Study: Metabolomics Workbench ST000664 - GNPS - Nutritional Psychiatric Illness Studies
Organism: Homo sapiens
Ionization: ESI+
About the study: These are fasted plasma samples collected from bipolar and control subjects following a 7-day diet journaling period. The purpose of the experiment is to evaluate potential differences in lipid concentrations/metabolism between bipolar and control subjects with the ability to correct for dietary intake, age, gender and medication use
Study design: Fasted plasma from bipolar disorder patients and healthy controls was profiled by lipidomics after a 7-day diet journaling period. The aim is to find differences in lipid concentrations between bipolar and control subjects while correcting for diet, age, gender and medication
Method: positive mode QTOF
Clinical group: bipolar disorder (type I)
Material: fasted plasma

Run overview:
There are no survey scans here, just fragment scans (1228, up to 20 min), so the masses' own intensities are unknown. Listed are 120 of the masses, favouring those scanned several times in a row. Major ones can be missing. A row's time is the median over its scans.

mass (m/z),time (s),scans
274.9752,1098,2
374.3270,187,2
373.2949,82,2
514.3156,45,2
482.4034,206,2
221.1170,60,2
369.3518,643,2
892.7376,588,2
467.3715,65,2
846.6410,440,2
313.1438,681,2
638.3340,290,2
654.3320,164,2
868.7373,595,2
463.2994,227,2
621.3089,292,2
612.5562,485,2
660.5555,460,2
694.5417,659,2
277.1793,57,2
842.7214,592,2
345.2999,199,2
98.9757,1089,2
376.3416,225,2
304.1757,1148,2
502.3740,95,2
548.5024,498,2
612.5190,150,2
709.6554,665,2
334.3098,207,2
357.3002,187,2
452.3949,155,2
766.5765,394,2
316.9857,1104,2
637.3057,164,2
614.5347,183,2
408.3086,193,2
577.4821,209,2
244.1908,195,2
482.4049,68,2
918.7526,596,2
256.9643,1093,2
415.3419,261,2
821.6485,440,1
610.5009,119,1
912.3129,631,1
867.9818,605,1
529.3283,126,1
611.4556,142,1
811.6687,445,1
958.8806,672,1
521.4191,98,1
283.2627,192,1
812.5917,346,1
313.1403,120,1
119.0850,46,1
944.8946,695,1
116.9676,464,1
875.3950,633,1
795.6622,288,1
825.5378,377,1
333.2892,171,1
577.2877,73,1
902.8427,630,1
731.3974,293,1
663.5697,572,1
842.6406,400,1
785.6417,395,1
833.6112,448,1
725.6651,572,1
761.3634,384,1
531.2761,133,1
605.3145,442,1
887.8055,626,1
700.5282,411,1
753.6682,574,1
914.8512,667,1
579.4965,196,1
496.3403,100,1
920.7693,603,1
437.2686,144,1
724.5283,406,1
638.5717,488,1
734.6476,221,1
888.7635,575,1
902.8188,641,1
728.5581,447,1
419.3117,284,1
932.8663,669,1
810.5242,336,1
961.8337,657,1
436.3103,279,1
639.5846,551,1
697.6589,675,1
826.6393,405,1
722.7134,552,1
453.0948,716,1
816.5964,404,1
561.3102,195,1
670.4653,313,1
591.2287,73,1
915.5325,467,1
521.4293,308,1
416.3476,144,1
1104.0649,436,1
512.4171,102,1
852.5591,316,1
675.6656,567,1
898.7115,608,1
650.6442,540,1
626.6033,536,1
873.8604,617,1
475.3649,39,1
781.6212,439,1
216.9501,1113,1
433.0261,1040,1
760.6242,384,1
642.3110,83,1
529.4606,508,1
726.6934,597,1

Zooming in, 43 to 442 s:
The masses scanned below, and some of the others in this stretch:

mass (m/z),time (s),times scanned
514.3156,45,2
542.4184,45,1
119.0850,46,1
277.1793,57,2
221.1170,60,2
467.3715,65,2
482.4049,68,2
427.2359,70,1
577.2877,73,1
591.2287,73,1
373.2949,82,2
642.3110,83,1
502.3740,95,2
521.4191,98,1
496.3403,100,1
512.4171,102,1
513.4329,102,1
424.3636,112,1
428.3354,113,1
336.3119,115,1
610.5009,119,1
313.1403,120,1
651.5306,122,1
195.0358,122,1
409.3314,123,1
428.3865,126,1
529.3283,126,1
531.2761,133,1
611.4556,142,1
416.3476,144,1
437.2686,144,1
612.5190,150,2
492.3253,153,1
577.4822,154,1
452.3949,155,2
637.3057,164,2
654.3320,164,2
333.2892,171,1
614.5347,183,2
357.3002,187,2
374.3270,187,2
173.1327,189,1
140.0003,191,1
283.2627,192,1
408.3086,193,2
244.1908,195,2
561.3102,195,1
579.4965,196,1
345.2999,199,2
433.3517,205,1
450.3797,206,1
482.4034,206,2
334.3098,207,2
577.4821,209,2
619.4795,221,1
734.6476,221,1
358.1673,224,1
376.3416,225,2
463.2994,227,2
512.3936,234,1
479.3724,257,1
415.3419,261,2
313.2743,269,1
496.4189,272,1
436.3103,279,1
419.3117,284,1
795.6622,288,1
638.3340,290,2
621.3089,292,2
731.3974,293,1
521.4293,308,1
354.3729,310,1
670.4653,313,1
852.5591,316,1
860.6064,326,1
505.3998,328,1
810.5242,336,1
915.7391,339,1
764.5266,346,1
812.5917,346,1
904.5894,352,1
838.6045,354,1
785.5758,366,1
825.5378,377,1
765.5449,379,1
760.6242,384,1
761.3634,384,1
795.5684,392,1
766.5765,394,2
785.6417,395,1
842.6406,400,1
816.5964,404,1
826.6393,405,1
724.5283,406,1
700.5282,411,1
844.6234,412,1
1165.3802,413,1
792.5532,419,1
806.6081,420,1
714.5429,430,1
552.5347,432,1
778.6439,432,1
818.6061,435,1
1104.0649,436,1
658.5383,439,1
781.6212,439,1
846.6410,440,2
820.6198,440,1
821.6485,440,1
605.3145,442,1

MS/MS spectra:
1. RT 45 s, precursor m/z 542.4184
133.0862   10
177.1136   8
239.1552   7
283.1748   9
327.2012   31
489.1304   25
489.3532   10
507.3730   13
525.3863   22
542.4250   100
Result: Tentative composition C34H56NO4+.

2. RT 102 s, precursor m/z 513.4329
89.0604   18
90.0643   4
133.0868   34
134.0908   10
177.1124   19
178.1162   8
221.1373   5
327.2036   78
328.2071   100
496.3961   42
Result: Fragments with one fitting formula: 133.0868 C6H13O3+, 89.0604 C4H9O2+. No confident formula. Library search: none.

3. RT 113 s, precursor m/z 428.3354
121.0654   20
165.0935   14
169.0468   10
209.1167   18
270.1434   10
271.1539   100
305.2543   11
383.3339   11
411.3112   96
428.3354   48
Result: Mass differences fit NH3 to 411.3112. Tentative formulas, best first: C24H46NO5+, score 0.80. Under C24H46NO5+: fragment formulas: 411.3112 C24H43O5+, 271.1539 C14H23O5+, 209.1167 C12H17O3+, 121.0654 C8H9O+. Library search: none.

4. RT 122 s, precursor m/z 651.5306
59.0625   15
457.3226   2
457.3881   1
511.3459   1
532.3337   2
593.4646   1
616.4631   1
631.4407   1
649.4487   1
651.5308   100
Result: Tentative composition C38H71N2O6+. This ion alone may not settle the call.

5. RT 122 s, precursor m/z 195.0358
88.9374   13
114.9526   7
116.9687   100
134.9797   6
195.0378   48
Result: Likely inorganic or metal-containing ion.

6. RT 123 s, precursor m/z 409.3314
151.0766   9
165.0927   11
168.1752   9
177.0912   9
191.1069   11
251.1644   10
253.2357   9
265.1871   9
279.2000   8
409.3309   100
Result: Tentative composition C25H45O4+.

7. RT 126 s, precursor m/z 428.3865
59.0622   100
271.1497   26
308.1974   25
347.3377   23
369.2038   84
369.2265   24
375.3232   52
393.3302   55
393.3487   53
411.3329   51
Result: Mass differences fit H2O + NH3 to 393.3487. No confident formula. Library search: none.

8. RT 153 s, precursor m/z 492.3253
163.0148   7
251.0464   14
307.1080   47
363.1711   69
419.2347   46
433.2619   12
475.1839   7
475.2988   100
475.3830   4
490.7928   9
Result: Likely formula C28H43O4P ([M+NH4]+, ion C28H47NO4P+). Class: Organic phosphoric acids and derivatives.
Peaks: 475.2988 C28H44O4P+; 419.2347 C24H36O4P+; 363.1711 C20H28O4P+; 307.1080 C16H20O4P+; 251.0464 C12H12O4P+; 163.0148 C5H8O4P+
Candidates for C28H43O4P [M+NH4]+, with the chance of each: bis(2,4-ditert-butylphenyl) hydrogen phosphate, CC(C)(C)c1ccc(OP(=O)(O)Oc2ccc(C(C)(C)C)cc2C(C)(C)C)c(C(C)(C)C)c1: 42%; something else: 58%

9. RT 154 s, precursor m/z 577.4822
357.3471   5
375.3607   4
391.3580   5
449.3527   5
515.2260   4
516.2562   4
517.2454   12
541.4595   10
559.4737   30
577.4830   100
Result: Composition C36H65O5+; not identified further.
Peaks: 577.4830 C36H65O5+ precursor; 559.4737 C36H63O4+; 541.4595 C36H61O3+; 391.3580 C26H47O2+; 375.3607 C26H47O+

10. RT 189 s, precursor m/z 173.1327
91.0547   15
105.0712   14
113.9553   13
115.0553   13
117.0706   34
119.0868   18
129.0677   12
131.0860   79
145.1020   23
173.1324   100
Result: Composition C13H17+; not identified further.
Peaks: 173.1324 C13H17+ precursor; 145.1020 C11H13+; 131.0860 C10H11+; 117.0706 C9H9+; 115.0553 C9H7+; 91.0547 C7H7+

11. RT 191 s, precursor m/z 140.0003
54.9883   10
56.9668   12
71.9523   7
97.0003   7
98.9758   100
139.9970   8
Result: Likely inorganic or metal-containing ion.

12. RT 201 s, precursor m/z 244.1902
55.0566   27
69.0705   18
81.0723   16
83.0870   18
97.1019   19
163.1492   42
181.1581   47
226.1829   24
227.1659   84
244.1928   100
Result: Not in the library, but it fragments like Brassylic acid (O=C(O)CCCCCCCCCCCC(=O)O) offset by -0.9840 = +HN -O. So [M+H]+ of C13H25NO3. The link is tentative.
Peaks: 244.1928 C13H26NO3+ precursor; 227.1659 C13H23O3+; 181.1581 C12H21O+; 163.1492 C12H19+; 97.1019 C7H13+; 69.0705 C5H9+

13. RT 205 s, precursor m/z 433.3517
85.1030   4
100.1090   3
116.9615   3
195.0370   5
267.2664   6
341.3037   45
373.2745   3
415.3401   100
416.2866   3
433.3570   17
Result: Composition C24H49O6+; not identified further. This ion alone may not settle the call.
Peaks: 433.3570 C24H49O6+ precursor; 415.3401 C24H47O5+; 341.3037 C21H41O3+

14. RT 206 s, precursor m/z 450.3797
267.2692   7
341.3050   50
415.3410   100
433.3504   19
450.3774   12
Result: [M+NH4]+ of C24H48O6; a weak lead is 3-(2,3-Dihydroxypropoxy)-2-hydroxypropyl stearate, CCCCCCCCCCCCCCCCCC(=O)OCC(O)COCC(O)CO or something close to it. Class: Glycerolipids.
Peaks: 450.3774 C24H52NO6+ precursor; 433.3504 C24H49O6+; 415.3410 C24H47O5+; 341.3050 C21H41O3+

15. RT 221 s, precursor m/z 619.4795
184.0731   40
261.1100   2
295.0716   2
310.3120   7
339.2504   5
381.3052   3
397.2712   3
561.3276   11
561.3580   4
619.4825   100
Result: SM 28:1;O2, C33H67N2O6P, [M+H]+; sphingomyelin by its class-specific fragments. Sum composition; the individual chains are not resolved.
Peaks: 619.4825 C33H68N2O6P+ precursor; 397.2712 C19H42O6P+; 310.3120 C20H40NO+; 184.0731 C5H15NO4P+

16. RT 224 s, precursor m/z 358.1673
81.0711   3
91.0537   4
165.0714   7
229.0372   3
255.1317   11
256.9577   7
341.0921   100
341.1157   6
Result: Tentative composition C18H21FN5O2+. Some main peaks are unassigned, so the spectrum may be mixed.

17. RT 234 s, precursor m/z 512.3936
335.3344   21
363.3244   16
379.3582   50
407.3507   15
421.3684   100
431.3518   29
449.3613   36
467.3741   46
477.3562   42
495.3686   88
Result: Likely formula C29H50O6 ([M+NH4]+, ion C29H54NO6+).
Peaks: 495.3686 C29H51O6+; 477.3562 C29H49O5+; 467.3741 C28H51O5+; 449.3613 C28H49O4+; 431.3518 C28H47O3+; 421.3684 C27H49O3+; 407.3507 C26H47O3+; 379.3582 C25H47O2+; 363.3244 C24H43O2+

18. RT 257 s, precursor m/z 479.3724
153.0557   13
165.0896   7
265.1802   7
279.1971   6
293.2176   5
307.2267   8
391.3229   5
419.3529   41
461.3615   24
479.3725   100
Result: Likely formula C29H50O5 ([M+H]+, ion C29H51O5+).
Peaks: 479.3725 C29H51O5+ precursor; 461.3615 C29H49O4+; 419.3529 C27H47O3+; 391.3229 C25H43O3+; 307.2267 C19H31O3+; 279.1971 C17H27O3+; 265.1802 C16H25O3+; 153.0557 C8H9O3+

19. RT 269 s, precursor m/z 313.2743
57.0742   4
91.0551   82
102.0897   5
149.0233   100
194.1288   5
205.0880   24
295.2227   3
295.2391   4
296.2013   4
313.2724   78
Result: Tentative composition C19H37O3+. Possibly formed in the source.

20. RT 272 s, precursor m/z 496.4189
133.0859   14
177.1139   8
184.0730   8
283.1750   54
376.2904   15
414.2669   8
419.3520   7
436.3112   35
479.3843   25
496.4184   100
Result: [M+NH4]+ of C26H54O7; a weak lead is 3,6,9,12,15,18-Hexaoxadotriacontan-1-ol, CCCCCCCCCCCCCCOCCOCCOCCOCCOCCOCCO or something close to it.

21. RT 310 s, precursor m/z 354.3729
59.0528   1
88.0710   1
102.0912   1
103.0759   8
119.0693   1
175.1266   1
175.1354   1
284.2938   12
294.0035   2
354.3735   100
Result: Likely formula C23H47NO ([M+H]+, ion C23H48NO+).
Peaks: 354.3735 C23H48NO+ precursor; 284.2938 C18H38NO+; 102.0912 C5H12NO+
Candidates for C23H47NO [M+H]+, with the chance of each: CCCCCCCCCCCCCCCCCC(=O)NCC(C)CC (in silico): 6%; N-(3-methylbutyl)octadecanamide, CCCCCCCCCCCCCCCCCC(=O)NCCC(C)C: 5%; something else: 89%

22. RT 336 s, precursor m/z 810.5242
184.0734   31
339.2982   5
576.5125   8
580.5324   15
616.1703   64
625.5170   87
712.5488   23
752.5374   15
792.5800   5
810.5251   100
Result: phosphatidylserine; PS 38:5; C44H76NO10P; [M+H]+. Only the total of carbons and double bonds is known.
Peaks: 810.5251 C44H77NO10P+ precursor; 752.5374 C43H77O8P+•; 580.5324 C36H70NO4+

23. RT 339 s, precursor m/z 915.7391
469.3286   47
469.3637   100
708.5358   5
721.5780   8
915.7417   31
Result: Composition C58H100NaO6+; not identified further. This ion alone may not settle the call.
Peaks: 915.7417 C58H100NaO6+ precursor; 469.3637 C29H50NaO3+; 469.3286 C28H46NaO4+

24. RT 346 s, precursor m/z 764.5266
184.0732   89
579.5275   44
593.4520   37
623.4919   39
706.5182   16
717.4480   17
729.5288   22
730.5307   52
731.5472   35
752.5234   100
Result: Tentative composition C43H75NO8P+. A better scan would help confirm this.
Peaks: 706.5182 C41H73NO6P+; 593.4520 C32H66O7P+; 184.0732 C5H15NO4P+

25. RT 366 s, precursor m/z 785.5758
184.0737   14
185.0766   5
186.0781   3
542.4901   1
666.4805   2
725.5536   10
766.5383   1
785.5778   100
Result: Tentative composition C43H82N2O8P+.
Peaks: 785.5778 C43H82N2O8P+ precursor; 725.5536 C42H78O7P+; 184.0737 C5H15NO4P+

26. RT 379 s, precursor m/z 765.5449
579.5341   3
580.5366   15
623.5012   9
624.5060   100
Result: Tentative composition C40H79NO10P+. What was isolated is the M+1 isotope of that ion.

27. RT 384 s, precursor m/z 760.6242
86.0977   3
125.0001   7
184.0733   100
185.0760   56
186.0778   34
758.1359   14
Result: ether phosphatidylcholine; PC O-35:1; C43H86NO7P; [M+H]+.
Peaks: 184.0733 C5H15NO4P+; 125.0001 C2H6O4P+

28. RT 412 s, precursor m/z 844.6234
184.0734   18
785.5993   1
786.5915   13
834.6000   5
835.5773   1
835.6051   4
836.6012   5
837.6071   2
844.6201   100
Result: Lipid: PC O-42:8 (C50H86NO7P, [M+H]+).
Peaks: 844.6201 C50H87NO7P+ precursor; 786.5915 C48H83O6P+•; 184.0734 C5H15NO4P+

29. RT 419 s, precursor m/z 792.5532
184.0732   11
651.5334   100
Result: Composition C45H79NO8P+; not identified further.

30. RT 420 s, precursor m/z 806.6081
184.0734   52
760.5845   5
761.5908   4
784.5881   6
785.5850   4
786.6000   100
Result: The ion is best explained as C47H85NO7P+.
Peaks: 184.0734 C5H15NO4P+

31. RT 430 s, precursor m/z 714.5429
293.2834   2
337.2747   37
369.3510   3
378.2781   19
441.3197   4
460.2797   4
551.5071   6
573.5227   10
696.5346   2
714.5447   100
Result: Tentative composition C40H77NO7P+.
Peaks: 714.5447 C40H77NO7P+ precursor; 696.5346 C40H75NO6P+; 573.5227 C38H69O3+; 369.3510 C27H45+; 337.2747 C21H37O3+; 293.2834 C20H37O+

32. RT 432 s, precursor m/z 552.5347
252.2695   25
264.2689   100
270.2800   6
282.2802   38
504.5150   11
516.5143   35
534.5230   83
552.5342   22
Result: ceramide; Cer 18:1;O2/17:0; C35H69NO3; [M+H]+. Double-bond positions are not determined.
Peaks: 552.5342 C35H70NO3+ precursor; 534.5230 C35H68NO2+; 516.5143 C35H66NO+; 504.5150 C34H66NO+; 282.2802 C18H36NO+; 270.2800 C17H36NO+; 264.2689 C18H34N+; 252.2695 C17H34N+

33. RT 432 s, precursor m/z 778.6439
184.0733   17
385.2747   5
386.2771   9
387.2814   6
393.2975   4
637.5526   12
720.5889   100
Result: A weak lead: SM 37:1;O3, C42H85N2O7P, [M+NH4]+. A better scan would help confirm this.
Peaks: 720.5889 C40H83NO7P+; 637.5526 C36H78O6P+; 386.2771 C16H41N3O5P+; 385.2747 C25H37O3+; 184.0733 C5H15NO4P+

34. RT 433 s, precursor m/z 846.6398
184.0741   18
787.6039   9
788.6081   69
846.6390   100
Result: A weak lead: PC O-42:7, C50H88NO7P, [M+H]+. A better scan would help confirm this.
Peaks: 846.6390 C50H89NO7P+ precursor; 788.6081 C48H85O6P+•; 787.6039 C48H84O6P+; 184.0741 C5H15NO4P+

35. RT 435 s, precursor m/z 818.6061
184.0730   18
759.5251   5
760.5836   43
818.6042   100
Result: Tentative composition C48H85NO7P+.

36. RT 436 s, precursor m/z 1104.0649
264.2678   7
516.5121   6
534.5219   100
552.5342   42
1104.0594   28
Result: Elutes with scan 32, and the two masses fit one molecule, C35H69NO3, as [M+H]+ there and [2M+H]+ here. So this ion is probably C70H139N2O6+.

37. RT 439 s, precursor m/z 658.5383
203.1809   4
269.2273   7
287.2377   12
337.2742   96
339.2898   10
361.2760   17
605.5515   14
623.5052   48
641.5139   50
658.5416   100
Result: Tentative composition C41H72NO5+.
Peaks: 658.5416 C41H72NO5+ precursor; 641.5139 C41H69O5+; 623.5052 C41H67O4+; 361.2760 C23H37O3+; 339.2898 C21H39O3+; 337.2742 C21H37O3+; 287.2377 C20H31O+; 269.2273 C20H29+; 203.1809 C15H23+

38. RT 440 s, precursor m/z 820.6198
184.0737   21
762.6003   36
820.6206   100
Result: [M+H]+ of PC O-40:6, C48H86NO7P (rule-based lipid annotation).
Peaks: 820.6206 C48H87NO7P+ precursor; 184.0737 C5H15NO4P+

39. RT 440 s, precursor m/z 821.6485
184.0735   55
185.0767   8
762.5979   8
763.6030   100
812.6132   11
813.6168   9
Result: Tentative composition C46H91N2NaO6P+. This ion alone may not settle the call.
Peaks: 763.6030 C44H85NaO6P+

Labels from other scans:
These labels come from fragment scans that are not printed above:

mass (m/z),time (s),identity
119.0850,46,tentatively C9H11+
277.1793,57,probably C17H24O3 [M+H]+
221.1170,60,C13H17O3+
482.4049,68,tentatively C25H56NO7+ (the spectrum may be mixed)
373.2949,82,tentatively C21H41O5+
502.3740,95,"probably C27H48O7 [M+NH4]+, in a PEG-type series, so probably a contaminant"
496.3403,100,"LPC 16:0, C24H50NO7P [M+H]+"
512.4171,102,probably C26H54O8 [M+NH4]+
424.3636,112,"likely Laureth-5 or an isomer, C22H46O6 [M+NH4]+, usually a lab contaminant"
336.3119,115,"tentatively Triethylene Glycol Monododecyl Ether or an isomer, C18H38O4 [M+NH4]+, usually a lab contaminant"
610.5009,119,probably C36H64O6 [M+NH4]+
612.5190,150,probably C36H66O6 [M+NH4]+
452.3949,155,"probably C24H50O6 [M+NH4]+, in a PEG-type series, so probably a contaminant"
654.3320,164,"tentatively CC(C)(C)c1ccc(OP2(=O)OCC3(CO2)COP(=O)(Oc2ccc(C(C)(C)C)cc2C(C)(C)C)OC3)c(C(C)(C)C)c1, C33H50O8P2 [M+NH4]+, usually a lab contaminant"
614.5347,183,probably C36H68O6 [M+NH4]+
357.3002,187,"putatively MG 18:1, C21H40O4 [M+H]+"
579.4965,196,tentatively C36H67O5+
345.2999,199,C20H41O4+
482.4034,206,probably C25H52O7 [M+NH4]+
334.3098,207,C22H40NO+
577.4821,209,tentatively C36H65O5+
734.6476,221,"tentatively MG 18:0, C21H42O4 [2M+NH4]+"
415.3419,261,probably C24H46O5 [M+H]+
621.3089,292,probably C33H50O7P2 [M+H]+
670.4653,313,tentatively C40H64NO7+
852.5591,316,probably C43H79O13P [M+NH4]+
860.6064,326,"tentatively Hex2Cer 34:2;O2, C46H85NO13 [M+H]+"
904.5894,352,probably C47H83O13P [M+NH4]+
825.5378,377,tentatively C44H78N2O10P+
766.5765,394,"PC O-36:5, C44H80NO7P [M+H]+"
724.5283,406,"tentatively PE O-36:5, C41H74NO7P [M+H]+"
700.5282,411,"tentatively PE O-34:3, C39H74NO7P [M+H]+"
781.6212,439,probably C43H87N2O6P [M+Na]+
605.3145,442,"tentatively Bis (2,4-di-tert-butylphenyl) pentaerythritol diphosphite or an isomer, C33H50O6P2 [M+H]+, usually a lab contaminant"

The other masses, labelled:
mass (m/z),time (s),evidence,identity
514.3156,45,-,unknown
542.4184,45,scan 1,tentatively C34H56NO4+
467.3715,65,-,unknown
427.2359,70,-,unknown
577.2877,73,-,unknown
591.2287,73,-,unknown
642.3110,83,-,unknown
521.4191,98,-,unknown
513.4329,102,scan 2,unknown
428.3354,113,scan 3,unknown
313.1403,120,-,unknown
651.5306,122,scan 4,tentatively C38H71N2O6+
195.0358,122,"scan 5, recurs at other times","probably an inorganic or metal-containing ion (perhaps background, or a peak's tail)"
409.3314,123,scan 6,tentatively C25H45O4+
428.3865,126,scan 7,unknown
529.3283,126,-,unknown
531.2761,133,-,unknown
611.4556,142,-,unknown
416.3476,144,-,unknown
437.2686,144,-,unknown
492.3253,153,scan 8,probably C28H43O4P [M+NH4]+
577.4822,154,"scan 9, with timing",probably [M+H-H2O]+ of the molecule that gives 612.5190 (C36H66O6)
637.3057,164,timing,"probably [M+H]+ of the molecule that gives 654.3320 (C33H50O8P2), usually a lab contaminant"
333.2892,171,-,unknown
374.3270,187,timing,probably [M+NH4]+ of the molecule that gives 357.3002 (putatively MG 18:1)
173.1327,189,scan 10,C13H17+
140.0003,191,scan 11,probably an inorganic or metal-containing ion
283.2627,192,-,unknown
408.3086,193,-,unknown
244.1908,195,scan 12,probably C13H25NO3 [M+H]+
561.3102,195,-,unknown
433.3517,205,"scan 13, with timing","probably [M+H]+ of the molecule that gives 450.3797 (C24H48O6), usually a lab contaminant"
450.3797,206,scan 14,"tentatively 3-(2,3-Dihydroxypropoxy)-2-hydroxypropyl stearate or an isomer, C24H48O6 [M+NH4]+, usually a lab contaminant"
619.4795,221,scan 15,"SM 28:1;O2, C33H67N2O6P [M+H]+"
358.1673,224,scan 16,tentatively C18H21FN5O2+ (the spectrum may be mixed)
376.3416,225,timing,probably [M+NH4]+ of the molecule that gives 734.6476 (tentatively MG 18:0)
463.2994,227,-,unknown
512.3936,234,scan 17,probably C29H50O6 [M+NH4]+
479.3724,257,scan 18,probably C29H50O5 [M+H]+
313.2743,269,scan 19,tentatively C19H37O3+
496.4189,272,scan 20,"tentatively 3,6,9,12,15,18-Hexaoxadotriacontan-1-ol or an isomer, C26H54O7 [M+NH4]+, usually a lab contaminant"
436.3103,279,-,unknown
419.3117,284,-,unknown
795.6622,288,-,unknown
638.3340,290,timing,probably [M+NH4]+ of the molecule that gives 621.3089 (C33H50O7P2)
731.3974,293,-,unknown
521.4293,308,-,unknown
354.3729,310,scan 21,probably C23H47NO [M+H]+
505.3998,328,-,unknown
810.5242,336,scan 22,"PS 38:5, C44H76NO10P [M+H]+"
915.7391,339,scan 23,probably C58H100NaO6+
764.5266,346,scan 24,tentatively C43H75NO8P+
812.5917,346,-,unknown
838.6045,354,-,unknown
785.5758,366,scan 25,tentatively C43H82N2O8P+
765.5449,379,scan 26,perhaps an isotope peak of C40H79NO10P+
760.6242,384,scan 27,"PC O-35:1, C43H86NO7P [M+H]+"
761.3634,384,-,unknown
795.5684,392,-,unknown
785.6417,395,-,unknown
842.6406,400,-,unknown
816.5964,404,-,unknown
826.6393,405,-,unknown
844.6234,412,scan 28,"PC O-42:8, C50H86NO7P [M+H]+"
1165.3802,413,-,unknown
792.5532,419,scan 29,probably C45H79NO8P+
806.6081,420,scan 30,C47H85NO7P+
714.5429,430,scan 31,tentatively C40H77NO7P+
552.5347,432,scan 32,"Cer 18:1;O2/17:0, C35H69NO3 [M+H]+"
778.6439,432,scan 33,"tentatively SM 37:1;O3, C42H85N2O7P [M+NH4]+"
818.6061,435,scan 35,tentatively C48H85NO7P+
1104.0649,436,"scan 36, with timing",probably [2M+H]+ of the molecule that gives 552.5347 (Cer 18:1;O2/17:0)
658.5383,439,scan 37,tentatively C41H72NO5+
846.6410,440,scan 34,"tentatively PC O-42:7, C50H88NO7P [M+H]+"
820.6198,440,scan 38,"PC O-40:6, C48H86NO7P [M+H]+"
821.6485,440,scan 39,tentatively C46H91N2NaO6P+

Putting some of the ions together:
- At 150 s, 2 masses probably come from one molecule, C36H66O6: 612.5190 [M+NH4]+ and 577.4822 [M+H-H2O]+.
- At 164 s, 2 masses probably come from one molecule, tentatively CC(C)(C)c1ccc(OP2(=O)OCC3(CO2)COP(=O)(Oc2ccc(C(C)(C)C)cc2C(C)(C)C)OC3)c(C(C)(C)C)c1 (C33H50O8P2), usually a lab contaminant: 654.3320 [M+NH4]+ and 637.3057 [M+H]+.
- At 187 s, 2 masses probably come from one molecule, putatively MG 18:1 (C21H40O4): 357.3002 [M+H]+ and 374.3270 [M+NH4]+.
- At 206 s, 2 masses probably come from one molecule, tentatively 3-(2,3-Dihydroxypropoxy)-2-hydroxypropyl stearate or an isomer (C24H48O6), usually a lab contaminant: 450.3797 [M+NH4]+ and 433.3517 [M+H]+.
- At 221 s, 2 masses probably come from one molecule, tentatively MG 18:0 (C21H42O4): 734.6476 [2M+NH4]+ and 376.3416 [M+NH4]+.
- At 292 s, 2 masses probably come from one molecule, C33H50O7P2: 621.3089 [M+H]+ and 638.3340 [M+NH4]+.
- At 432 s, 2 masses probably come from one molecule, Cer 18:1;O2/17:0 (C35H69NO3): 552.5347 [M+H]+ and 1104.0649 [2M+H]+.